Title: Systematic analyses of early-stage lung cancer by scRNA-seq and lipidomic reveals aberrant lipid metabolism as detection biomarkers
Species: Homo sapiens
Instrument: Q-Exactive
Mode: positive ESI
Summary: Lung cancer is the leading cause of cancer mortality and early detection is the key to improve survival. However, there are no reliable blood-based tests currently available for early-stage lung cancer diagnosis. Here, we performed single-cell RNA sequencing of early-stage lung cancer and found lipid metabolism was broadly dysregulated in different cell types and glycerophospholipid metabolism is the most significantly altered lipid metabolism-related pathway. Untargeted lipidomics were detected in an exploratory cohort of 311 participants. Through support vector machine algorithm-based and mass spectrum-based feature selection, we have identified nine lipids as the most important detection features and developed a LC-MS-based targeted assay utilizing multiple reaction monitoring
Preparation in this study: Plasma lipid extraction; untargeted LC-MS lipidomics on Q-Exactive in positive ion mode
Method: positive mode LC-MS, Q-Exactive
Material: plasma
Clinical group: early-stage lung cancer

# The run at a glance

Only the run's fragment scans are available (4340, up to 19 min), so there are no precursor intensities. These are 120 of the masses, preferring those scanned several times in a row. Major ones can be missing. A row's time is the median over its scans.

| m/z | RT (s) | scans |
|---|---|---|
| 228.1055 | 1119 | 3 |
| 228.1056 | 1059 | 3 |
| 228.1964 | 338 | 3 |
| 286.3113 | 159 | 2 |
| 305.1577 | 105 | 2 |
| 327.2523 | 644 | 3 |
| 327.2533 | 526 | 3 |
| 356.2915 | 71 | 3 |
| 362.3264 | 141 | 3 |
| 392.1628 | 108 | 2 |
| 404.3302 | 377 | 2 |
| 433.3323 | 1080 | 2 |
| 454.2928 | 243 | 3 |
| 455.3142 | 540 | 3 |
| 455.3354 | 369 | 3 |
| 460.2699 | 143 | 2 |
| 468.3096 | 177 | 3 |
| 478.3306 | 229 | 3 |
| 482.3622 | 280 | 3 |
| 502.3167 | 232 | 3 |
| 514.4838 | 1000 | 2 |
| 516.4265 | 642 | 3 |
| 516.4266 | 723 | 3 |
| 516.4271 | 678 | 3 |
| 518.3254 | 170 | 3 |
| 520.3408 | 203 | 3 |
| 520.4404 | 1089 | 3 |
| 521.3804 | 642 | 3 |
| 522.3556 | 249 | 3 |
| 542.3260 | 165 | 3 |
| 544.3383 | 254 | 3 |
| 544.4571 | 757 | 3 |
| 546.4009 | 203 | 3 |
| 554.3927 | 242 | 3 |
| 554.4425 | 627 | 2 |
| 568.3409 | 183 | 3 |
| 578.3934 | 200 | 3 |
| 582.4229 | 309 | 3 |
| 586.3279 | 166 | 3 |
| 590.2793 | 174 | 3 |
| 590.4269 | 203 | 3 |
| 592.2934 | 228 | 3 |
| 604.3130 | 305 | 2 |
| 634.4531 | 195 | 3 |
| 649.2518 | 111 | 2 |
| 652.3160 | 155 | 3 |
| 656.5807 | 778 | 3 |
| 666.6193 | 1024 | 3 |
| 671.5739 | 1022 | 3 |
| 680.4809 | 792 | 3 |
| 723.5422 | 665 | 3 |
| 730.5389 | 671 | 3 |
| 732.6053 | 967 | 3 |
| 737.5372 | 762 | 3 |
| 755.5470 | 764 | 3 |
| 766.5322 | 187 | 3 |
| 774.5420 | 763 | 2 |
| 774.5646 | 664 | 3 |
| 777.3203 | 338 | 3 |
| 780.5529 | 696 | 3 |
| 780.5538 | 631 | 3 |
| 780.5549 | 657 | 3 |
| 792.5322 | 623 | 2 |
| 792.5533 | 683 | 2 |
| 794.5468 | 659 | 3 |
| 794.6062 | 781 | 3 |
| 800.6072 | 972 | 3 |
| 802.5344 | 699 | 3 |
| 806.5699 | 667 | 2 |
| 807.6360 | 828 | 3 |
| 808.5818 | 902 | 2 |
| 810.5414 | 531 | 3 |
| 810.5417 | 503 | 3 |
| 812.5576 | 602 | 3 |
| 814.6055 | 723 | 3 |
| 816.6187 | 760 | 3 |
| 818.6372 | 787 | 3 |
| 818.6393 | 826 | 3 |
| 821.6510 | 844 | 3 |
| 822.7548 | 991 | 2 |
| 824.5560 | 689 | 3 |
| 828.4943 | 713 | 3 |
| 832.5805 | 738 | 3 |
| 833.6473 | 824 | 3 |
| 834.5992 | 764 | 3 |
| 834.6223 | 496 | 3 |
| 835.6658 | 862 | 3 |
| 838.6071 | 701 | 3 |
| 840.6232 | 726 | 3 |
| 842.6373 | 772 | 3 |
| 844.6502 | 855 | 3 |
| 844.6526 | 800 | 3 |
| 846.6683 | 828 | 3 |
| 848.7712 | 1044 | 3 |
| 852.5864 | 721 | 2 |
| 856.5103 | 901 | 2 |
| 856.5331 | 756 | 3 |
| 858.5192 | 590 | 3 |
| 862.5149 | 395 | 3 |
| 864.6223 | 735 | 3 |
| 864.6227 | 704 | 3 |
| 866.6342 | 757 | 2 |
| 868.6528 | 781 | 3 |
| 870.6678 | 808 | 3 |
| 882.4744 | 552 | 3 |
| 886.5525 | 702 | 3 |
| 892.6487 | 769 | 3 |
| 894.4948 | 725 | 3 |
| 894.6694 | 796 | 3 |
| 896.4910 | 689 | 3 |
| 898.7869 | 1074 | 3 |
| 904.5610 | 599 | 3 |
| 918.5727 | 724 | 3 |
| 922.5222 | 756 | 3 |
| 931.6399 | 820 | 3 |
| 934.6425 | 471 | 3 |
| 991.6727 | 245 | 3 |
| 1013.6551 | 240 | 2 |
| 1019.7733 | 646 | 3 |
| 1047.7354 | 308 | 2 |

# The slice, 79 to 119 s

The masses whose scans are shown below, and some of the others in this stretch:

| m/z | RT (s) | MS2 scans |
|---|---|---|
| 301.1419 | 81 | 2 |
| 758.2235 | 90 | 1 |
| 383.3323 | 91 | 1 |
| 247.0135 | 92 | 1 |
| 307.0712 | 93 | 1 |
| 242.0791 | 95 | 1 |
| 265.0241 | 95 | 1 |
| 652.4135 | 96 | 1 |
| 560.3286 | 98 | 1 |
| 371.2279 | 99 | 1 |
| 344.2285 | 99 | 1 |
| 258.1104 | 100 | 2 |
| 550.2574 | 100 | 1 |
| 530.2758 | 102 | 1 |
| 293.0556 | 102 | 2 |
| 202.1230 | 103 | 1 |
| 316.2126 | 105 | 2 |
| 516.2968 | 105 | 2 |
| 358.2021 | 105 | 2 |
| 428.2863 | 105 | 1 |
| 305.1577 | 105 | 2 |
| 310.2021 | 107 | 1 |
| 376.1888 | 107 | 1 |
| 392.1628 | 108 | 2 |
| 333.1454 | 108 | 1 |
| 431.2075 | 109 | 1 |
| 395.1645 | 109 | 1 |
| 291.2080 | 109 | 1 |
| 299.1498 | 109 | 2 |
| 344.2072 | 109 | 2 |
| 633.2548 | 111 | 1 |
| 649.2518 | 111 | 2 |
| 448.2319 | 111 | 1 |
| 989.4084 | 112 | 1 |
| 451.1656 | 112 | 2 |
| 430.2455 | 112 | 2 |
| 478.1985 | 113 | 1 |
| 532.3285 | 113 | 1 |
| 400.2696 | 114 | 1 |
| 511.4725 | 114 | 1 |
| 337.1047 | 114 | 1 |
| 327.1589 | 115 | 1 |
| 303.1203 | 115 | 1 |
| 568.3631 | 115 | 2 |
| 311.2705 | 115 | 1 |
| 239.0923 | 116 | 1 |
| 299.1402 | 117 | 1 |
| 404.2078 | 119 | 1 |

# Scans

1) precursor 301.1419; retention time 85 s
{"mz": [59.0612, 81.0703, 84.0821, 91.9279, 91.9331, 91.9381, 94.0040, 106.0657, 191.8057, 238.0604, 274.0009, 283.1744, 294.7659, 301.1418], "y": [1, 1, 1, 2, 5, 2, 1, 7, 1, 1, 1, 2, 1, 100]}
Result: Small ions: 106.0657 C7H8N+, 84.0821 C5H10N+, 81.0703 C6H9+, 59.0612 C2H7N2+. Often a marker: 84.0821 (lysine or pipecolate immonium); isomers are possible.

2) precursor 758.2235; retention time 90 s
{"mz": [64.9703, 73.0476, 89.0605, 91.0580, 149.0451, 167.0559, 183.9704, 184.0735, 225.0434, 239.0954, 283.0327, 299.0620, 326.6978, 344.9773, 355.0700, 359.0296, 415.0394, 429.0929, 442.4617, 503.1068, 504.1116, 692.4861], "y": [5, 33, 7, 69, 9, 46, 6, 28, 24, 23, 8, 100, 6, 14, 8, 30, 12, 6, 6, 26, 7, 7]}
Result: Likely siloxane background ion. (p = 0.95)

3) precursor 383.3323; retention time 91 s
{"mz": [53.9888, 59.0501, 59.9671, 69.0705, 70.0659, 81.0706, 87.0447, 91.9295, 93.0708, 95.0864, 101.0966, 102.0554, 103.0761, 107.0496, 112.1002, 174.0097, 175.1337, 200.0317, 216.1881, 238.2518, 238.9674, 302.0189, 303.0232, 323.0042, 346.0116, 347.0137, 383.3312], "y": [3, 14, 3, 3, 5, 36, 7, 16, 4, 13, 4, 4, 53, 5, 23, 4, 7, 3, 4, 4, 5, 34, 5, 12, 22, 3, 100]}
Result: Tentative composition C27H43O+. A better scan would help confirm this.

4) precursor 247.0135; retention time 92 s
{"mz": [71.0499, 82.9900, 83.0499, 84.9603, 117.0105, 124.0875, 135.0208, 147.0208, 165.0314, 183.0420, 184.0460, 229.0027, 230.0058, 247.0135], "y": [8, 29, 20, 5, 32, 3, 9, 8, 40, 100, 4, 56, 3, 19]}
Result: C5H13O7P2+; most likely C5H12O7P2 as [M+H]+. No structure assigned. (p = 0.90).
Annotated peaks: 247.0135 = C5H13O7P2+ (precursor); 229.0027 = C5H11O6P2+ loss of H2O; 165.0314 = C5H10O4P+ loss of H3O3P; 147.0208 = C5H8O3P+; 135.0208 = C4H8O3P+ loss of CH5O4P; 83.0499 = C5H7O+; 82.9900 = H4O3P+ loss of C5H9O4P; 71.0499 = C4H7O+ loss of CH6O6P2

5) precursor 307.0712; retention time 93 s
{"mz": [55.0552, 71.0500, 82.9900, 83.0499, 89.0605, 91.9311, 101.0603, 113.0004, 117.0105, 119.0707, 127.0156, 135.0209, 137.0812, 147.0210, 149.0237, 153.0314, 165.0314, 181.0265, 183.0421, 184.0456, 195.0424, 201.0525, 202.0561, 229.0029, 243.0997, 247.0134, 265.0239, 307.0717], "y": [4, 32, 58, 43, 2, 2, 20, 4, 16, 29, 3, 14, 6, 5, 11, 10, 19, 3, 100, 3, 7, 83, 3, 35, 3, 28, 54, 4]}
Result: Formula candidates: C8H21O8P2+, score 0.09. Neutral losses: C3H6 to 265.0239. Small ions: 119.0707 C5H11O3+, 71.0500 C4H7O+.

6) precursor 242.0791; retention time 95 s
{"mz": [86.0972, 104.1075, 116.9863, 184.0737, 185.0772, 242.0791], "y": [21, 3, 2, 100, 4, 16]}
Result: Tentative composition C7H17NO6P+. (p = 0.75).
Candidates for C7H17NO6P [M+H]+, with the chance of each: C[N+](C)(C)CCOP(=O)(O)OCC(=O)O (38%); something else (62%)
Annotated peaks: 242.0791 = C7H17NO6P+ (precursor); 184.0737 = C5H15NO4P+ loss of C2H2O2; 86.0972 = C5H12N+ loss of C2H5O6P

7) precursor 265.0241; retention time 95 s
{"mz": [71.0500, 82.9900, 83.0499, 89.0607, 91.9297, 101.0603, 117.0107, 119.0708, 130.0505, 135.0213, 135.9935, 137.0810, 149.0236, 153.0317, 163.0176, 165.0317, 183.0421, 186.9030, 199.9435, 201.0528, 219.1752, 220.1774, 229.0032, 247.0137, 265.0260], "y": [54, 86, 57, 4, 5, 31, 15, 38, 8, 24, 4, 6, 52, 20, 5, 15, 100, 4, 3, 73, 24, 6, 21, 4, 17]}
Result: [M+H]+ of C5H14O8P2, probably OCC(CO)(COP(O)O)COP(O)O. (p = 0.75).
Candidates for C5H14O8P2 [M+H]+, with the chance of each: OCC(CO)(COP(O)O)COP(O)O (75%); something else (25%)
Annotated peaks: 265.0260 = C5H15O8P2+ (precursor); 247.0137 = C5H13O7P2+ loss of H2O; 229.0032 = C5H11O6P2+ loss of 2 H2O; 183.0421 = C5H12O5P+ loss of H3O3P; 165.0317 = C5H10O4P+; 153.0317 = C4H10O4P+ loss of CH5O4P; 137.0810 = C5H13O4+ loss of H2O4P2; 135.0213 = C4H8O3P+; 119.0708 = C5H11O3+ loss of H4O5P2; 101.0603 = C5H9O2+; 83.0499 = C5H7O+; 82.9900 = H4O3P+ loss of C5H11O5P; 71.0500 = C4H7O+

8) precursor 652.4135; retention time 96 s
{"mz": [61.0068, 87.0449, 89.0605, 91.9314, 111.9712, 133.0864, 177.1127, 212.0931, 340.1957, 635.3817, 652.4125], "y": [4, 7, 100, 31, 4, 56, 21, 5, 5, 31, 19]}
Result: [M+NH4]+ of C28H58O15; best candidate, uncertain: HO-PEG14-OH, OCCOCCOCCOCCOCCOCCOCCOCCOCCOCCOCCOCCOCCOCCO. (p = 0.62). Likely class: Organooxygen compounds.
Candidates for C28H58O15 [M+NH4]+, with the chance of each: HO-PEG14-OH, OCCOCCOCCOCCOCCOCCOCCOCCOCCOCCOCCOCCOCCOCCO (62%); something else (38%)
Annotated peaks: 652.4125 = C28H62NO15+ (precursor); 212.0931 = C10H14NO4+; 177.1127 = C8H17O4+; 133.0864 = C6H13O3+; 89.0605 = C4H9O2+; 87.0449 = C4H7O2+

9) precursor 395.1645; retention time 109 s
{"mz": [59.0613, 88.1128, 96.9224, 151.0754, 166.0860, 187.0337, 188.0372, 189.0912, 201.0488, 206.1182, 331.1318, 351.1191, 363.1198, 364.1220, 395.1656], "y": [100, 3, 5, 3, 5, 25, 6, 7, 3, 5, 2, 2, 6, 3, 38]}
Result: Formula candidates: C19H27N2O5S+, score 0.16. Small ions: 59.0613 C2H7N2+.

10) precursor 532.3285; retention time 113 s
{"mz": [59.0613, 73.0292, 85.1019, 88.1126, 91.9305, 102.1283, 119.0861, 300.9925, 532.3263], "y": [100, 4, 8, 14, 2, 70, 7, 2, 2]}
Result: Small ions: 119.0861 C9H11+, 102.1283 C6H16N+, 88.1126 C5H14N+, 85.1019 C6H13+, 59.0613 C2H7N2+.

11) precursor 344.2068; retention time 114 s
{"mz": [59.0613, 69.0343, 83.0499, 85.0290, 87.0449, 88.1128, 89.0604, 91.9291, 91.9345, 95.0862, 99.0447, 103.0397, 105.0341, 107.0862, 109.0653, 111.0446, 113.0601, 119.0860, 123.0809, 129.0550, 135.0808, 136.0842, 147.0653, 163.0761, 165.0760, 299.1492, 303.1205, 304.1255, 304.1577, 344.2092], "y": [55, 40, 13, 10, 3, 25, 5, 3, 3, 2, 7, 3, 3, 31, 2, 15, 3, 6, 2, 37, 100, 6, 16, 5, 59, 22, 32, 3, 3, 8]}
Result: Tentative composition C17H30NO6+. The call may need more than this one scan. (p = 0.68).
Annotated peaks: 344.2092 = C17H30NO6+ (precursor); 299.1492 = C15H23O6+ loss of C2H7N; 165.0760 = C6H13O5+ loss of C11H17NO; 163.0761 = C10H11O2+; 147.0653 = C6H11O4+ loss of C11H19NO2; 135.0808 = C9H11O+; 129.0550 = C6H9O3+; 119.0860 = C9H11+; 111.0446 = C6H7O2+; 107.0862 = C8H11+; 99.0447 = C5H7O2+; 89.0604 = C4H9O2+; 88.1128 = C5H14N+; 85.0290 = C4H5O2+; 83.0499 = C5H7O+; 69.0343 = C4H5O+

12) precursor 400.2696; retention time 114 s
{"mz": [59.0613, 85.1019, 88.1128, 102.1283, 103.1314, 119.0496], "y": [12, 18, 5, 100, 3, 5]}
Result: Small ions: 102.1283 C6H16N+, 85.1019 C6H13+, 59.0613 C2H7N2+.

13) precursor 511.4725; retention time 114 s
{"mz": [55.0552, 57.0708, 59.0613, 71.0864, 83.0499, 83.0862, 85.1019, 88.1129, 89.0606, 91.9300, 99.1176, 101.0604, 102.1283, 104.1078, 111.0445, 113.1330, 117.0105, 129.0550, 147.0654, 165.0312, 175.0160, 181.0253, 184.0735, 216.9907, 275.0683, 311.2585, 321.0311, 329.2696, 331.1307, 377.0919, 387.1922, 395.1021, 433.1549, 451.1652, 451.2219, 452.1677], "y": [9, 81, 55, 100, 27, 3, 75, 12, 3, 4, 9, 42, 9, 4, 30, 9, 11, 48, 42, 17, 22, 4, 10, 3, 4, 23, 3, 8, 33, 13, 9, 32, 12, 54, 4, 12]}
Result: Tentative composition C32H63O4+. (p = 0.72).
Annotated peaks: 329.2696 = C19H37O4+ loss of C13H26; 311.2585 = C19H35O3+; 147.0654 = C6H11O4+; 129.0550 = C6H9O3+; 113.1330 = C8H17+; 111.0445 = C6H7O2+; 101.0604 = C5H9O2+; 99.1176 = C7H15+; 85.1019 = C6H13+; 83.0499 = C5H7O+; 71.0864 = C5H11+; 57.0708 = C4H9+; 55.0552 = C4H7+

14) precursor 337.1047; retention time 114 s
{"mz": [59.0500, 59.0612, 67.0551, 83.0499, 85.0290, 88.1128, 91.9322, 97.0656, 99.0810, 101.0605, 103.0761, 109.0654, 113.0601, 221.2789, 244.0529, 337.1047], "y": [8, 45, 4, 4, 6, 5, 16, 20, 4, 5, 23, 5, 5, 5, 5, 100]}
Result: Tentative composition C15H22KO6+. This ion alone may not settle the call. (p = 0.63).
Annotated peaks: 337.1047 = C15H22KO6+ (precursor); 113.0601 = C6H9O2+; 109.0654 = C7H9O+; 103.0761 = C5H11O2+; 101.0605 = C5H9O2+; 99.0810 = C6H11O+; 97.0656 = C6H9O+; 85.0290 = C4H5O2+; 83.0499 = C5H7O+; 67.0551 = C5H7+; 59.0500 = C3H7O+

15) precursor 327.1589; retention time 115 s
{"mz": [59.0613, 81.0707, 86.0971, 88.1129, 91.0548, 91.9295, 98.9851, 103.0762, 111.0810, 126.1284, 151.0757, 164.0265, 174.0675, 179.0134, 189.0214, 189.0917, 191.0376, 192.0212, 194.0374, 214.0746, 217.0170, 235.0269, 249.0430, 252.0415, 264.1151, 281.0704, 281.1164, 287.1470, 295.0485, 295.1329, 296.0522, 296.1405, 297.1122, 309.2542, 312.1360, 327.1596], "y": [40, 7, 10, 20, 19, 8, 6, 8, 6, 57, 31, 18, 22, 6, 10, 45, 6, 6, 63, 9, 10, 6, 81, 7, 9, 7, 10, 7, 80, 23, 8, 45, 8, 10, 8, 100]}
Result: Likely metal adduct ion. (p = 0.56)

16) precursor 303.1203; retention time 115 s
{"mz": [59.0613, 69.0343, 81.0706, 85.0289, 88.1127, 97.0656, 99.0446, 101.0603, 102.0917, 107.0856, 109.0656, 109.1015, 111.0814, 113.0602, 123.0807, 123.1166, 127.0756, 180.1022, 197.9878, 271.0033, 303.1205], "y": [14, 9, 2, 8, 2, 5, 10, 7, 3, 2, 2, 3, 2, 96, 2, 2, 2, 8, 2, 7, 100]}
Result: Formula candidates: C13H23N2O2S2+, score 0.12; C12H19N2O7+, score 0.11. Small ions: 85.0289 C4H5O2+, 69.0343 C4H5O+, 59.0613 C2H7N2+.

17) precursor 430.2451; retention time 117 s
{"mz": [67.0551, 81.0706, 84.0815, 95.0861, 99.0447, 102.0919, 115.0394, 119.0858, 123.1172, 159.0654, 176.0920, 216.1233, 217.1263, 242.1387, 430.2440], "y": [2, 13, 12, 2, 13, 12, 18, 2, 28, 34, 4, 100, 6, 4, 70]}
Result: [M+H]+ of C21H35NO8, probably COC(=O)CCC(=O)OCCN1C(C)(C)CC(OC(=O)CCC(=O)OC)CC1(C)C. (p = 0.78).
Candidates for C21H35NO8 [M+H]+, with the chance of each: COC(=O)CCC(=O)OCCN1C(C)(C)CC(OC(=O)CCC(=O)OC)CC1(C)C (78%); something else (22%)
Annotated peaks: 430.2440 = C21H36NO8+ (precursor); 242.1387 = C12H20NO4+ loss of C9H16O4; 216.1233 = C10H18NO4+; 176.0920 = C7H14NO4+; 159.0654 = C7H11O4+; 123.1172 = C9H15+; 115.0394 = C5H7O3+; 102.0919 = C5H12NO+; 99.0447 = C5H7O2+; 84.0815 = C5H10N+ tetrahydropyridinium (piperidine type); 81.0706 = C6H9+

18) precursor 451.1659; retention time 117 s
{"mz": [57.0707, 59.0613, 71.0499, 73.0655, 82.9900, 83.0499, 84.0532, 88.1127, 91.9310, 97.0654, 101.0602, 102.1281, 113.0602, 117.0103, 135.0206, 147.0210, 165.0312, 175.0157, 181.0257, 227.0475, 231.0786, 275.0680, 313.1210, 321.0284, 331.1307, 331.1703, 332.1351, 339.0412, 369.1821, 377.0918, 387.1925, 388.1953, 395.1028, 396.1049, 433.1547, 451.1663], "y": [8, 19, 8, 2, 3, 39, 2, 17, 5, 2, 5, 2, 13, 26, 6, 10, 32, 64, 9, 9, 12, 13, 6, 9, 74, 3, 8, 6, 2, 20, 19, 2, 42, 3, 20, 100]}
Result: Tentative composition C19H33O8P2+. (p = 0.61).
Annotated peaks: 451.1663 = C19H33O8P2+ (precursor); 433.1547 = C19H31O7P2+ loss of H2O; 395.1028 = C15H25O8P2+ loss of C4H8; 377.0918 = C15H23O7P2+ loss of C4H10O; 339.0412 = C11H17O8P2+ loss of C8H16; 321.0284 = C11H15O7P2+ loss of C8H18O; 313.1210 = C15H22O5P+ loss of C4H11O3P; 231.0786 = C10H16O4P+; 227.0475 = C10H12O4P+; 181.0257 = C5H10O5P+; 175.0157 = C6H8O4P+; 165.0312 = C5H10O4P+; 147.0210 = C5H8O3P+; 135.0206 = C4H8O3P+; 113.0602 = C6H9O2+; 101.0602 = C5H9O2+; 83.0499 = C5H7O+; 82.9900 = H4O3P+; 71.0499 = C4H7O+; 57.0707 = C4H9+

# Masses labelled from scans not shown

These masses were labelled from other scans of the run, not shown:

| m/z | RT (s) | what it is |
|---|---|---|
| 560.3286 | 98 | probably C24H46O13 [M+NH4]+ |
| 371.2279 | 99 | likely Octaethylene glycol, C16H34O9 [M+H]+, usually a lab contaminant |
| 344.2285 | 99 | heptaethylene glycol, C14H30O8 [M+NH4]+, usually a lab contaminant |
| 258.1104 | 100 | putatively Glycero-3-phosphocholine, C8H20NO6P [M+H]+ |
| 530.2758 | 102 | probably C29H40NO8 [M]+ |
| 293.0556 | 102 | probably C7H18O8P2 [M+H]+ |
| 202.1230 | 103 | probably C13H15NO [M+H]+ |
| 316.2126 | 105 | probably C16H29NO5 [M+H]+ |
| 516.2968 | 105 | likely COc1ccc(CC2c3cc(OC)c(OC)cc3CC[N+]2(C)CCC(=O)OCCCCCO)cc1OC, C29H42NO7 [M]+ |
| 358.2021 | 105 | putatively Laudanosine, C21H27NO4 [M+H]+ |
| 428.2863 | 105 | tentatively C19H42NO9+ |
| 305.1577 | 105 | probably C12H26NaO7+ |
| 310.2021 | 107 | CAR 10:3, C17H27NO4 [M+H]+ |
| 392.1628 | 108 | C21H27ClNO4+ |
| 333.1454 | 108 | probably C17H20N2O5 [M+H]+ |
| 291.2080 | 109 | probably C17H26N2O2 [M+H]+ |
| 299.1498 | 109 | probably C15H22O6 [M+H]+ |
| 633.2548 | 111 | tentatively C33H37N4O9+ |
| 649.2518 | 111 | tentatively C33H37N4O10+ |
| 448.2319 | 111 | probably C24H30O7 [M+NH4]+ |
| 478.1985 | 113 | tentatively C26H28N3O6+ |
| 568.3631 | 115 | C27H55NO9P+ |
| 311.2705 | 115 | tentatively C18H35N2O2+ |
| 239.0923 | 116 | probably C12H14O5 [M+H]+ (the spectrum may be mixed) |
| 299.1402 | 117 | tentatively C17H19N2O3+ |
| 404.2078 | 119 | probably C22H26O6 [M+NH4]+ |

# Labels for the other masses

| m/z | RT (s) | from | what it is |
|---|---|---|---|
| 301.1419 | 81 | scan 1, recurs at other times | unknown (perhaps background, or a peak's tail) |
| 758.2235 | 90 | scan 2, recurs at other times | probably a siloxane background ion (perhaps background, or a peak's tail) |
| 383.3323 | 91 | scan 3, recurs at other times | tentatively C27H43O+ (perhaps background, or a peak's tail) |
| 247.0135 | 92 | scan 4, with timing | probably [M+H-H2O]+ of the molecule that gives 265.0241 (likely OCC(CO)(COP(O)O)COP(O)O) |
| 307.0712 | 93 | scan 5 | unknown |
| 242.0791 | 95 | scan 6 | tentatively C7H17NO6P+ |
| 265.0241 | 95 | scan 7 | likely OCC(CO)(COP(O)O)COP(O)O, C5H14O8P2 [M+H]+ |
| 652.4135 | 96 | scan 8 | tentatively HO-PEG14-OH, C28H58O15 [M+NH4]+, usually a lab contaminant |
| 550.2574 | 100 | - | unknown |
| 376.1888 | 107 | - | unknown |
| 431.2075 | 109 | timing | probably [M+H]+ of the molecule that gives 448.2319 (C24H30O7) |
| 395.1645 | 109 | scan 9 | unknown |
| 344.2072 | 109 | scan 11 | tentatively C17H30NO6+ |
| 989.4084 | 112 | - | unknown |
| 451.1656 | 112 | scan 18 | tentatively C19H33O8P2+ |
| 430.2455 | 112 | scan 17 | likely COC(=O)CCC(=O)OCCN1C(C)(C)CC(OC(=O)CCC(=O)OC)CC1(C)C, C21H35NO8 [M+H]+, usually a lab contaminant |
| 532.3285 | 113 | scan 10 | unknown |
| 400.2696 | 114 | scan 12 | unknown |
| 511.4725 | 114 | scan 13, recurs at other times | tentatively C32H63O4+ (perhaps background, or a peak's tail) |
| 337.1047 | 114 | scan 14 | tentatively C15H22KO6+ |
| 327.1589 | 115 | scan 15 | probably a metal adduct ion |
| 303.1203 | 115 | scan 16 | unknown |

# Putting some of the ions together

- At 95 s, 2 masses probably come from one molecule, likely OCC(CO)(COP(O)O)COP(O)O (C5H14O8P2): 265.0241 [M+H]+ and 247.0135 [M+H-H2O]+.
- At 111 s, 2 masses probably come from one molecule, C24H30O7: 448.2319 [M+NH4]+ and 431.2075 [M+H]+.